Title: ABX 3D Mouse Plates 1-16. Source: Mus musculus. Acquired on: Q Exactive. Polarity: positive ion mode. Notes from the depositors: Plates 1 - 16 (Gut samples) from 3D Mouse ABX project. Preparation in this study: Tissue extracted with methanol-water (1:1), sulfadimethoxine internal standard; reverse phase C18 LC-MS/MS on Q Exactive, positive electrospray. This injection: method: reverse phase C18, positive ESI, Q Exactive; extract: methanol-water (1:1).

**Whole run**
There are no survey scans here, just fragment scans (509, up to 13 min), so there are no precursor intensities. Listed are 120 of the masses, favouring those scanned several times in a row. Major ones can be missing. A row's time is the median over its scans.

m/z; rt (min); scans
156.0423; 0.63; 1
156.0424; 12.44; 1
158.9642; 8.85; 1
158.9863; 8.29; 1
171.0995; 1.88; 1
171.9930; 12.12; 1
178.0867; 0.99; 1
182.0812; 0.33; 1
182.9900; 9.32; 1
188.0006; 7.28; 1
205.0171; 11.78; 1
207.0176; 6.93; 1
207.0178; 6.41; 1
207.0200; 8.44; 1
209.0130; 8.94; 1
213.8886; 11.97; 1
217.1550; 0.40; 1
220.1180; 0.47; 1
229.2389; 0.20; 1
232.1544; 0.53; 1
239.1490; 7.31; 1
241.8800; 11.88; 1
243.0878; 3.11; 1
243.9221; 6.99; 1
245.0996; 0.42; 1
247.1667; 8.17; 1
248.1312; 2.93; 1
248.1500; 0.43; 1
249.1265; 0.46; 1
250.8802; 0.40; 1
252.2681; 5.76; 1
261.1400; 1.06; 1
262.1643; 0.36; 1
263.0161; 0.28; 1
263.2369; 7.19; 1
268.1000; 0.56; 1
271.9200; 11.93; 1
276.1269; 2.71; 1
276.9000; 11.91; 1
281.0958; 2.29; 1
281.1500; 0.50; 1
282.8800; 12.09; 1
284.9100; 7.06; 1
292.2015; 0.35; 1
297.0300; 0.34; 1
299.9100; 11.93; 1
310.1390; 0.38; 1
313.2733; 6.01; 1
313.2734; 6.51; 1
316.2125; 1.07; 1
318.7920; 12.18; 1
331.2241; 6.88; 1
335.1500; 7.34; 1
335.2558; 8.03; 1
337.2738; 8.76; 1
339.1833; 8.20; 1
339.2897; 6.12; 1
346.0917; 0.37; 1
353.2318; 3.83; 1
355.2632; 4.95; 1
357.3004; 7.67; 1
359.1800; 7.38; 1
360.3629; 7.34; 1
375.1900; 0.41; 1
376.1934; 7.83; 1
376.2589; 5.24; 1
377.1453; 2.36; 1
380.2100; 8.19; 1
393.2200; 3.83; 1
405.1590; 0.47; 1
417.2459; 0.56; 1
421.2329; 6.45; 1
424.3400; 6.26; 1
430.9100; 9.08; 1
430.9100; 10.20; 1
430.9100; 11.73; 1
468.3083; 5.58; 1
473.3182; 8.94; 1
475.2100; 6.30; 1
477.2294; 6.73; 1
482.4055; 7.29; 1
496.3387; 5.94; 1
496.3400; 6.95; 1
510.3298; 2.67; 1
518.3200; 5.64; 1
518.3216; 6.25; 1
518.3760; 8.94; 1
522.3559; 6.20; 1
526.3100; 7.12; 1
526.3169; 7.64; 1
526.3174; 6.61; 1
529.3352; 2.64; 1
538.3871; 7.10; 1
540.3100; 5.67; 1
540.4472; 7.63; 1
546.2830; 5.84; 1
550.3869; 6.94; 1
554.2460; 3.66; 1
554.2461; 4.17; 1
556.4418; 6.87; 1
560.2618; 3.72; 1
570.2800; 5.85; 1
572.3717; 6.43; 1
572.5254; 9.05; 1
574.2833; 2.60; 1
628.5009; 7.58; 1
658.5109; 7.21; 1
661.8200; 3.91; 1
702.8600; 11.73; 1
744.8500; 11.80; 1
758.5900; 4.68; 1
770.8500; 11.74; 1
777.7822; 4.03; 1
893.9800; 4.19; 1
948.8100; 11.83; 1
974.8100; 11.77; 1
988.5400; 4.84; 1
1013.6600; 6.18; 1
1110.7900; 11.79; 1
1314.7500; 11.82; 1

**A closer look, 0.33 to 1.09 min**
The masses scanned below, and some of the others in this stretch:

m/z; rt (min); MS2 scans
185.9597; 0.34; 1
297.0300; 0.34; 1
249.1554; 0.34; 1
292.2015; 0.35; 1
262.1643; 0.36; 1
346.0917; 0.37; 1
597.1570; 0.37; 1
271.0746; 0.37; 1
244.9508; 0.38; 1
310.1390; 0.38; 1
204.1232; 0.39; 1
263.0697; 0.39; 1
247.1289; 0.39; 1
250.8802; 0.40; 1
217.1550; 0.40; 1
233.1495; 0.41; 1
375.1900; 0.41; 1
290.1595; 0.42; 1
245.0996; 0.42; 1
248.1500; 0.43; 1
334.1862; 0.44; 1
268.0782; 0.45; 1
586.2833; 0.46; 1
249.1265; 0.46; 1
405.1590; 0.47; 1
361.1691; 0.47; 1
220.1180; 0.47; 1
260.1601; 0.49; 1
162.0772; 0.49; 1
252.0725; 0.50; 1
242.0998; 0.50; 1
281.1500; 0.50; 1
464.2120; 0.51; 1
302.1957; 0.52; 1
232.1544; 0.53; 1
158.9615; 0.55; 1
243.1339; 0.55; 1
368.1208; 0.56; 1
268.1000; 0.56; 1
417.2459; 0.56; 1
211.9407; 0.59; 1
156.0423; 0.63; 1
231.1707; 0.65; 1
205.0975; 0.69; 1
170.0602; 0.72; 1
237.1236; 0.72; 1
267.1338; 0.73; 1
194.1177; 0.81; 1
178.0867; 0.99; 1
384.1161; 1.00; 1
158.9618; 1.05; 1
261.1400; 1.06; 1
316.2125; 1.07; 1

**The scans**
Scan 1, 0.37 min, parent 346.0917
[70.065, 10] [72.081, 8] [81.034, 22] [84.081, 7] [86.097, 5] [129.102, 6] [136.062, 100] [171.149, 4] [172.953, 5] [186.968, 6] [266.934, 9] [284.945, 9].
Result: [M+H]+ of C11H16N5O6P; a weak lead is COP(=O)(O)OCC1OC(n2cnc3c(N)ncnc32)CC1O or something close to it.
Ranked candidates for C11H16N5O6P [M+H]+: COP(=O)(O)OCC1OC(n2cnc3c(N)ncnc32)CC1O, p=0.13 | COC1CC(n2cnc3c(N)ncnc32)OC1COP(=O)(O)O, p=0.13 | other, p=0.74
Fragment ions: 70.065: C4H8N+ | 72.081: C4H10N+ | 81.034: C5H5O+ | 84.081: C5H10N+ | 86.097: C5H12N+ | 129.102: C6H13N2O+ | 136.062: C5H6N5+

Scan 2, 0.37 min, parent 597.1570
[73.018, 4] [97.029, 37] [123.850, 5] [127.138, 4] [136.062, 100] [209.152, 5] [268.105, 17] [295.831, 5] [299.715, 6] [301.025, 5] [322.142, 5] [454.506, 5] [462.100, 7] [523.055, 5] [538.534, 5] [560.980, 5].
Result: Best ion formula, uncertain: C20H26N10O10P+.
Ranked candidates for C20H25N10O10P [M+H]+: Nc1ncnc2c1ncn2C1OC(COP(=O)(O)OC2C(CO)OC(n3cnc4c(N)ncnc43)C2O)C(O)C1O, p=0.12 | Nc1ncnc2c1ncn2C1OC(COP(=O)(O)OC2C(O)C(CO)OC2n2cnc3c(N)ncnc32)C(O)C1O, p=0.11 | other, p=0.77
Fragment ions: 97.029: C5H5O2+ | 136.062: C5H6N5+

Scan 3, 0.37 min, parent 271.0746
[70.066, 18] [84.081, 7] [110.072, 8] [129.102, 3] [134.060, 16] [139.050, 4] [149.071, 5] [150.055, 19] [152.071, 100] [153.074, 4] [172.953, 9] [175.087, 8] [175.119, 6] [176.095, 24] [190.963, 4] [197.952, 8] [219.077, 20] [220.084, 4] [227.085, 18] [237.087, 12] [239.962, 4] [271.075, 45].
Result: [M+H]+ of C11H14N2O4S; best candidate, uncertain: Cc1ncc(CO)c(C2NC(C(=O)O)CS2)c1O.
Ranked candidates for C11H14N2O4S [M+H]+: Cc1ncc(CO)c(C2NC(C(=O)O)CS2)c1O, p=0.53 | Cc1ncc(CO)c(C=NC(CS)C(=O)O)c1O (in silico), p=0.07 | other, p=0.40
Fragment ions: 70.066: C4H8N+ | 84.081: C5H10N+ | 134.060: C8H8NO+ | 149.071: C8H9N2O+ | 150.055: C8H8NO2+ | 152.071: C8H10NO2+ | 175.087: C10H11N2O+ loss of CH4O3S | 176.095: C10H12N2O+• | 219.077: C11H11N2O3+ | 227.085: C10H15N2O2S+ loss of CO2 | 237.087: C11H13N2O4+ loss of H2S | 271.075: C11H15N2O4S+ (precursor)

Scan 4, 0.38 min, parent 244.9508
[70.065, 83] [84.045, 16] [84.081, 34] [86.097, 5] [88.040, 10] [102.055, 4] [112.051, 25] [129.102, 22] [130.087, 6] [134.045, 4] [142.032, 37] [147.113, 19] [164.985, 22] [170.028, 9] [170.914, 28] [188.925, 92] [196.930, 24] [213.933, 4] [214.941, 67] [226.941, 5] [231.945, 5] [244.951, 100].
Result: Likely inorganic or metal-containing ion. A better scan would help confirm this.

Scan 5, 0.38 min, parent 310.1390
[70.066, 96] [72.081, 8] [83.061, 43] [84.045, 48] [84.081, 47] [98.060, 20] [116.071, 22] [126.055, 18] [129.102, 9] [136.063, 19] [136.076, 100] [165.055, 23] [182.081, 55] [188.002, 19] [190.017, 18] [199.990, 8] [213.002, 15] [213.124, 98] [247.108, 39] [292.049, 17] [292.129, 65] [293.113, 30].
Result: [M+H]+ of C14H19N3O5; a weak lead is Gln-Tyr, NC(=O)CCC(N)C(=O)NC(Cc1ccc(O)cc1)C(=O)O or something close to it.
Fragment ions: 70.066: C4H8N+ | 72.081: C4H10N+ | 83.061: C4H7N2+ | 84.045: C4H6NO+ | 84.081: C5H10N+ | 98.060: C5H8NO+ | 116.071: C5H10NO2+ | 126.055: C6H8NO2+ | 129.102: C6H13N2O+ | 136.063: C7H8N2O+• | 136.076: C8H10NO+ | 165.055: C9H9O3+ | 182.081: C9H12NO3+ | 213.124: C10H17N2O3+ loss of C4H3NO2 | 247.108: C13H15N2O3+ loss of CH5NO2 | 292.129: C14H18N3O4+ loss of H2O | 293.113: C14H17N2O5+ loss of NH3

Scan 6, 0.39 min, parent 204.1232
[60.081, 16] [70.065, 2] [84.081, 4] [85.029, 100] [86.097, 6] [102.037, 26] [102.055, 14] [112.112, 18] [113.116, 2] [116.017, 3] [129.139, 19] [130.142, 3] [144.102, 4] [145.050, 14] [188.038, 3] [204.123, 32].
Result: [M]+ of C9H18NO4; a weak lead is Acetylcarnitine, CC(=O)OC(CC(=O)O)C[N+](C)(C)C or something close to it.
Fragment ions: 60.081: C3H10N+ | 85.029: C4H5O2+ | 86.097: C5H12N+ | 102.055: C4H8NO2+ | 112.112: C7H14N+ loss of C2H4O4 | 145.050: C6H9O4+ loss of C3H9N | 204.123: C9H18NO4+ (precursor)

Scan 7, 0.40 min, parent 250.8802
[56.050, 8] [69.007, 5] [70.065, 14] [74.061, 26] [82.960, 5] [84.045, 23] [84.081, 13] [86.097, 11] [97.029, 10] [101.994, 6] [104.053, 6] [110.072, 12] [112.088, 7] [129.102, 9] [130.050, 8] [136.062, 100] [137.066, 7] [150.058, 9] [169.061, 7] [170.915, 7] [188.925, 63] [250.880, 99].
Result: Unknown.

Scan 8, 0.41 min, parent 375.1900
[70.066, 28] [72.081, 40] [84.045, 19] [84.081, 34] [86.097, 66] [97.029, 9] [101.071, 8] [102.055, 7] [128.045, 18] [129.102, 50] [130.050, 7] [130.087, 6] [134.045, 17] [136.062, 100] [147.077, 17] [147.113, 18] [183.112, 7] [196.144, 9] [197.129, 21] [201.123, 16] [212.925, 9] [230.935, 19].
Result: By mass alone: 147.113 C6H15N2O2+, 147.077 C5H11N2O3+, 136.062 C5H6N5+, 130.087 C6H12NO2+, 130.050 C5H8NO3+, 129.102 C6H13N2O+, 102.055 C4H8NO2+, 101.071 C4H9N2O+, 97.029 C5H5O2+, 86.097 C5H12N+, 84.081 C5H10N+, 84.045 C4H6NO+, 72.081 C4H10N+, 70.066 C4H8N+. Often a marker: 136.062 (protonated adenine), 86.097 (leucine or isoleucine immonium), 84.081 (lysine or pipecolate immonium); isomers are possible.

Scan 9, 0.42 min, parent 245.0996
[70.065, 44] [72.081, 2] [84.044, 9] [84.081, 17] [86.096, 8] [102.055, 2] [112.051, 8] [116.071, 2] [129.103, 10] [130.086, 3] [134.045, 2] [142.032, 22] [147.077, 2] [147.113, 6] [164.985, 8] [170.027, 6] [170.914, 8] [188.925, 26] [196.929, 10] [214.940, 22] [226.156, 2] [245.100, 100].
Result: By mass alone: 129.103 C6H13N2O+, 116.071 C5H10NO2+, 112.051 C4H6N3O+, 102.055 C4H8NO2+, 86.096 C5H12N+, 84.081 C5H10N+, 84.044 C4H6NO+, 70.065 C4H8N+. Often a marker: 86.096 (leucine or isoleucine immonium), 84.081 (lysine or pipecolate immonium), 84.044 (glutamate or glutamine fragment); isomers are possible.

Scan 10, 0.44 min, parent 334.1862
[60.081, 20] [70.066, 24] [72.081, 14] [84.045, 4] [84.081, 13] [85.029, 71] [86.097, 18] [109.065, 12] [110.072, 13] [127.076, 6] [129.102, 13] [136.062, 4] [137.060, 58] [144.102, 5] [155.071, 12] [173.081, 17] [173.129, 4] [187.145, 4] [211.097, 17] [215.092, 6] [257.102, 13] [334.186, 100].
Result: Probably CAR 8:1;O3, C15H27NO7, as [M+H]+.
Fragment ions: 60.081: C3H10N+ | 70.066: C4H8N+ | 72.081: C4H10N+ | 84.045: C4H6NO+ | 84.081: C5H10N+ | 85.029: C4H5O2+ | 86.097: C5H12N+ | 109.065: C7H9O+ | 127.076: C7H11O2+ | 137.060: C8H9O2+ | 144.102: C7H14NO2+ | 155.071: C8H11O3+ | 173.081: C8H13O4+ | 215.092: C10H15O5+ | 257.102: C12H17O6+ | 334.186: C15H28NO7+ (precursor)

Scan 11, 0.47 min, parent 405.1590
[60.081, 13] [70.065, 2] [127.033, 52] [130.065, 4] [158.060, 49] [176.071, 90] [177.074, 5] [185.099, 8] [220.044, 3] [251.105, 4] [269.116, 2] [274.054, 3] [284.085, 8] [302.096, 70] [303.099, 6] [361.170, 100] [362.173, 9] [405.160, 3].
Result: Formula candidates: C19H25N4O4S+ 0.61. Top candidate: [M+H]+ of C19H24N4O4S. Assuming C19H25N4O4S+: peaks explained: 361.170 C18H25N4O2S+, 302.096 C15H16N3O2S+, 284.085 C15H14N3OS+, 176.071 C10H10NO2+, 158.060 C10H8NO+, 127.033 C5H7N2S+, 60.081 C3H10N+. Losses from the precursor: CO2 to 361.170.

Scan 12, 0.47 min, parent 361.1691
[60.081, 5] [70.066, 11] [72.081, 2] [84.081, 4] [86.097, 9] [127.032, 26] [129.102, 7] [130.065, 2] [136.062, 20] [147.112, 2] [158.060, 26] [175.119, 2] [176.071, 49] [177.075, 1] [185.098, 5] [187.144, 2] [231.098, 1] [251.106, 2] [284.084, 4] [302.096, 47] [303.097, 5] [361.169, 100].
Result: Formula candidates: C18H25N4O2S+ 0.24. Losses from the precursor: C3H9N to 302.096. By mass alone: 136.062 C5H6N5+, 129.102 C6H13N2O+, 86.097 C5H12N+, 84.081 C5H10N+, 70.066 C4H8N+, 60.081 C3H10N+. Often a marker: 136.062 (protonated adenine), 86.097 (leucine or isoleucine immonium), 70.066 (proline immonium); isomers are possible.

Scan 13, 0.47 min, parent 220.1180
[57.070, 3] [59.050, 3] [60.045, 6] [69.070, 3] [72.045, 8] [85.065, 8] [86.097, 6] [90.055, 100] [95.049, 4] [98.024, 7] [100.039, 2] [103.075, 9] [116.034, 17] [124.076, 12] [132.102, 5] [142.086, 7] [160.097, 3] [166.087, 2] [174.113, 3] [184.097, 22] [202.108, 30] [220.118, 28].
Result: Neutral formula C9H17NO5 ([M+H]+); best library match pantothenic acid, SMILES CC(C)(CO)C(O)C(=O)NCCC(=O)O.
Fragment ions: 57.070: C4H9+ | 59.050: C3H7O+ | 69.070: C5H9+ | 72.045: C3H6NO+ | 85.065: C5H9O+ | 86.097: C5H12N+ | 90.055: C3H8NO2+ | 95.049: C6H7O+ | 98.024: C4H4NO2+ | 100.039: C4H6NO2+ | 103.075: C5H11O2+ (piece *C(O)C(C)(C)CO) | 116.034: C4H6NO3+ (piece *C(=O)NCCC(=O)O) | 124.076: C7H10NO+ | 142.086: C7H12NO2+ loss of C2H6O3 | 160.097: C7H14NO3+ (piece *CNC(=O)C(O)C(C)(C)CO) | 166.087: C9H12NO2+ loss of 3 H2O | 174.113: C8H16NO3+ loss of CH2O2 | 184.097: C9H14NO3+ loss of 2 H2O | 202.108: C9H16NO4+ loss of H2O | 220.118: C9H18NO5+ (precursor)

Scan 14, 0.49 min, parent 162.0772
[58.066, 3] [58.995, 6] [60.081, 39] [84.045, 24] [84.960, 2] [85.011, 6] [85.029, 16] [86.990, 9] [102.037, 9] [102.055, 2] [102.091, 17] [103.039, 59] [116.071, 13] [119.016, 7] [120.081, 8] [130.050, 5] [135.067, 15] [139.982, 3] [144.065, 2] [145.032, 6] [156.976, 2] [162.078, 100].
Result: Losses from the precursor: HCN to 135.067, CH2O2 to 116.071. By mass alone: 135.067 C6H7N4+, 130.050 C5H8NO3+, 120.081 C8H10N+, 116.071 C5H10NO2+, 103.039 C4H7O3+, 102.091 C5H12NO+, 85.029 C4H5O2+, 84.045 C4H6NO+, 60.081 C3H10N+, 58.066 C3H8N+. Often a marker: 85.029 (the acylcarnitine marker), 84.045 (glutamate or glutamine fragment); isomers are possible.

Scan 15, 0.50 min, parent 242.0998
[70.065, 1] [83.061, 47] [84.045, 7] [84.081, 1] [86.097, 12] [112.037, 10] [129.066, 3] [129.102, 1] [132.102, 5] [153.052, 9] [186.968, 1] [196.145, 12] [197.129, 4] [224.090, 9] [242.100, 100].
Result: Appears at about the same time as scan 13, and the two masses fit one molecule, C9H17NO5, as [M+H]+ there and [M+Na]+ here. So this ion is probably C9H17NNaO5+.

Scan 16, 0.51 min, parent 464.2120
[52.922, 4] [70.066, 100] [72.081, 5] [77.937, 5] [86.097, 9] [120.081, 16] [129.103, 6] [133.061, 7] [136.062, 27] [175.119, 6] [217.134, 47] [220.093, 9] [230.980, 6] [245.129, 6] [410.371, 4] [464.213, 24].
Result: C19H31N5NaO7+; most likely C19H31N5O7 as [M+Na]+. No structure assigned. A better scan would help confirm this.
Fragment ions: 70.066: C4H8N+ | 72.081: C4H10N+ | 86.097: C5H12N+ | 120.081: C8H10N+ | 129.103: C6H13N2O+ | 133.061: C4H9N2O3+ | 136.062: C5H6N5+ | 175.119: C6H15N4O2+ | 217.134: C13H17N2O+ | 220.093: C7H14N3O5+ | 245.129: C14H17N2O2+ | 464.213: C19H31N5NaO7+ (precursor)

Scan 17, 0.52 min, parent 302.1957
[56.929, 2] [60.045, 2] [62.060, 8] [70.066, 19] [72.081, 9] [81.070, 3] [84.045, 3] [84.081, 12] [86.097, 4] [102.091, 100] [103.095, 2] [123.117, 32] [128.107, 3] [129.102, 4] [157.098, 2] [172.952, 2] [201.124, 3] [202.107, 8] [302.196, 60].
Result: [M+H]+ of C15H27NO5; best candidate, uncertain: CC1(C)CC(OC(=O)CCC(=O)O)CC(C)(C)N1CCO.
Ranked candidates for C15H27NO5 [M+H]+: CC1(C)CC(OC(=O)CCC(=O)O)CC(C)(C)N1CCO, p=0.62 | CC1(C)CC(O)CC(C)(C)N1CCOC(=O)CCC(=O)O, p=0.05 | CCON1C(C)(C)CC(OC(=O)CCC(=O)O)CC1(C)C, p=0.04 | CC(O)N1C(C)(C)CC(OC(=O)CCC(=O)O)CC1(C)C, p=0.03 | other, p=0.26
Fragment ions: 62.060: C2H8NO+ | 70.066: C4H8N+ | 72.081: C4H10N+ | 84.081: C5H10N+ | 86.097: C5H12N+ | 102.091: C5H12NO+ | 123.117: C9H15+ | 202.107: C9H16NO4+ | 302.196: C15H28NO5+ (precursor)

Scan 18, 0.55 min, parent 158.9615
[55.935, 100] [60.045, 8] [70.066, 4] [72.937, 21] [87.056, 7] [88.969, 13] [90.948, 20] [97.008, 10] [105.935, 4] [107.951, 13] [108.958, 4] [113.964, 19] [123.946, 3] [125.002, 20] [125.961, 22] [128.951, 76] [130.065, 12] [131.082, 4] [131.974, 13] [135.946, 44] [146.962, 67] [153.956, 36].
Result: Likely salt cluster ion.

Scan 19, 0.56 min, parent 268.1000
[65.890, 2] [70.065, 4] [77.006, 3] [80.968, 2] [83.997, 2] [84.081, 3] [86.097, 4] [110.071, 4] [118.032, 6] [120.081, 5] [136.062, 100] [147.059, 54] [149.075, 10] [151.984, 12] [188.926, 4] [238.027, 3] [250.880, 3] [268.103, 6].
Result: By mass alone: 120.081 C8H10N+.

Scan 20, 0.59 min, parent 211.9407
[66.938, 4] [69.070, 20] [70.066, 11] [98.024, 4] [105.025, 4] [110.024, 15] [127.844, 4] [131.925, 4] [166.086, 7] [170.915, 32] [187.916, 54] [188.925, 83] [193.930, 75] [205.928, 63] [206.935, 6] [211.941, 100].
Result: Likely inorganic or metal-containing ion.

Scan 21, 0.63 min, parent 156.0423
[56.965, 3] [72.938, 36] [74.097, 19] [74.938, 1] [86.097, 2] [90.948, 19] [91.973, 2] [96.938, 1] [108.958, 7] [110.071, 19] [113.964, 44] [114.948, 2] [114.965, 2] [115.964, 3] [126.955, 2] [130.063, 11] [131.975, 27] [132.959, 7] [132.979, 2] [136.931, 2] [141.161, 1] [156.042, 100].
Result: Likely inorganic or metal-containing ion. A better scan would help confirm this.

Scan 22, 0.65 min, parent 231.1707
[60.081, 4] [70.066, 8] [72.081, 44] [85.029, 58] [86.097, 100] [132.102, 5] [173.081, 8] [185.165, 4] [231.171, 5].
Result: [M+H]+ of C11H22N2O3; a weak lead is ValylIsoleucine, CCC(C)C(NC(=O)C(N)C(C)C)C(=O)O or something close to it.
Fragment ions: 60.081: C3H10N+ | 70.066: C4H8N+ | 72.081: C4H10N+ | 85.029: C4H5O2+ | 86.097: C5H12N+ | 132.102: C6H14NO2+ loss of C5H9NO | 231.171: C11H23N2O3+ (precursor)

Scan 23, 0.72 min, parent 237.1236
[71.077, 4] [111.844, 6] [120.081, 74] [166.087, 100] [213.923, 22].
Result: [M+H]+ of C12H16N2O3; a weak lead is Ala-phe, CC(N)C(=O)NC(Cc1ccccc1)C(=O)O or something close to it.
Fragment ions: 120.081: C8H10N+ | 166.087: C9H12NO2+ loss of C3H5NO

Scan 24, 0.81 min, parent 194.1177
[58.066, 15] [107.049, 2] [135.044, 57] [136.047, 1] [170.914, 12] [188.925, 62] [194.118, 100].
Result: Ion formula C11H16NO2+; adduct and structure open.

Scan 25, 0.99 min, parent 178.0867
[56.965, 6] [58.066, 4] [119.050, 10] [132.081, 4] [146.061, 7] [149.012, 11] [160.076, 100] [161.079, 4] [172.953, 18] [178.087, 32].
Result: Likely 5-Hydroxytryptophol, OCCc1c[nH]c2ccc(O)cc12 (C10H11NO2, [M+H]+).
Ranked candidates for C10H11NO2 [M+H]+: 5-Hydroxytryptophol, OCCc1c[nH]c2ccc(O)cc12, p=0.73 | other, p=0.27
Fragment ions: 58.066: C3H8N+ | 119.050: C8H7O+ loss of C2H5NO | 146.061: C9H8NO+ loss of CH4O | 160.076: C10H10NO+ loss of H2O | 178.087: C10H12NO2+ (precursor)

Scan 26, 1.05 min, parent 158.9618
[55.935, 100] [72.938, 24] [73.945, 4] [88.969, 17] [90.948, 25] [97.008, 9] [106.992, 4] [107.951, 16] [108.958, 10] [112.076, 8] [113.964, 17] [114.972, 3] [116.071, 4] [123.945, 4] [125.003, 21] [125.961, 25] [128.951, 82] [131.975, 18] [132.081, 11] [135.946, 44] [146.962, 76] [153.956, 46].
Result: Likely salt cluster ion.

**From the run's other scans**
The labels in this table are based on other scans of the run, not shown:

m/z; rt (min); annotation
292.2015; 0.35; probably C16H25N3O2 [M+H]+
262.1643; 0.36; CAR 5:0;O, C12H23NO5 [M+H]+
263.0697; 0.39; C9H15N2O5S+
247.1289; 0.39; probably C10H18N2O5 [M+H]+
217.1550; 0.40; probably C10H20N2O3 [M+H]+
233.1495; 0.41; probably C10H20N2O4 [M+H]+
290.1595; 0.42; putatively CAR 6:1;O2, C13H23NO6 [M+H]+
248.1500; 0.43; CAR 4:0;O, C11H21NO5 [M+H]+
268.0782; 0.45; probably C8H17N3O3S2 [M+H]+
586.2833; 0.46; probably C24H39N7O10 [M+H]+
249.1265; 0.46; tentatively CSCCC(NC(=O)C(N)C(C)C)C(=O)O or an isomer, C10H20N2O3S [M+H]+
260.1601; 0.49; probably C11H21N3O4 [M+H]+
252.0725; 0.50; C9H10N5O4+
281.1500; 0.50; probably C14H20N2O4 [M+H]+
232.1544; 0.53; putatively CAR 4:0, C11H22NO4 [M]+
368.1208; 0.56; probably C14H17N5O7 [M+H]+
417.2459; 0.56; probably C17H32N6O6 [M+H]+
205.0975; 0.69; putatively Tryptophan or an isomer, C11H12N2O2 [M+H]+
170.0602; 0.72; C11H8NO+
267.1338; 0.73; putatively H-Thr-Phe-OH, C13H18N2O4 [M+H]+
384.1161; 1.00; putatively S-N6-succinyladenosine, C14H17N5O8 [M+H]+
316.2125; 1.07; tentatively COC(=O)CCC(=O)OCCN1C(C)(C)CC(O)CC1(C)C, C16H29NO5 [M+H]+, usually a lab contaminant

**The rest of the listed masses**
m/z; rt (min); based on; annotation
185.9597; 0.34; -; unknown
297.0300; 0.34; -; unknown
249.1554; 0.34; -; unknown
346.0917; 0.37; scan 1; tentatively COP(=O)(O)OCC1OC(n2cnc3c(N)ncnc32)CC1O or an isomer, C11H16N5O6P [M+H]+
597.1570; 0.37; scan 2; tentatively C20H26N10O10P+
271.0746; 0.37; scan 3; tentatively Cc1ncc(CO)c(C2NC(C(=O)O)CS2)c1O, C11H14N2O4S [M+H]+
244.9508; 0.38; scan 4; probably an inorganic or metal-containing ion
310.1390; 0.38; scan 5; tentatively Gln-Tyr or an isomer, C14H19N3O5 [M+H]+
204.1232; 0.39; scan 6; tentatively Acetylcarnitine or an isomer, C9H18NO4 [M]+
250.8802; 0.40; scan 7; unknown
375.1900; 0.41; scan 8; unknown
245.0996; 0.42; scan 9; unknown
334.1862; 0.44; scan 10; likely CAR 8:1;O3, C15H27NO7 [M+H]+
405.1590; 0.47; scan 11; unknown
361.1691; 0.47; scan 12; unknown
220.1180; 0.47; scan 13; putatively pantothenic acid, C9H17NO5 [M+H]+
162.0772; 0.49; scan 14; unknown
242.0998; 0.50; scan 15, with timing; probably [M+Na]+ of the molecule that gives 220.1180 (putatively pantothenic acid)
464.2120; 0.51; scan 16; probably C19H31N5O7 [M+Na]+
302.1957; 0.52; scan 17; tentatively CC1(C)CC(OC(=O)CCC(=O)O)CC(C)(C)N1CCO, C15H27NO5 [M+H]+, usually a lab contaminant
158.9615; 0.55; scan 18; probably a salt cluster ion
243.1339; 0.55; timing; probably [M+H-NH3]+ of the molecule that gives 260.1601 (C11H21N3O4)
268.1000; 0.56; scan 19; unknown
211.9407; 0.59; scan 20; probably an inorganic or metal-containing ion
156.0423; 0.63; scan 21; probably an inorganic or metal-containing ion
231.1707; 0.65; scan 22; tentatively ValylIsoleucine or an isomer, C11H22N2O3 [M+H]+
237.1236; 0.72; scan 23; tentatively Ala-phe or an isomer, C12H16N2O3 [M+H]+
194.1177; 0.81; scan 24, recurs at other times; probably C11H16NO2+ (perhaps background, or a peak's tail)
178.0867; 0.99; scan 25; likely 5-Hydroxytryptophol, C10H11NO2 [M+H]+
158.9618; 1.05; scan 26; probably a salt cluster ion
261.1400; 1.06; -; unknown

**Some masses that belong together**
- At 0.47 min, 2 masses probably come from one molecule, putatively pantothenic acid (C9H17NO5): 220.1180 [M+H]+ and 242.0998 [M+Na]+.
- At 0.49 min, 2 masses probably come from one molecule, C11H21N3O4: 260.1601 [M+H]+ and 243.1339 [M+H-NH3]+.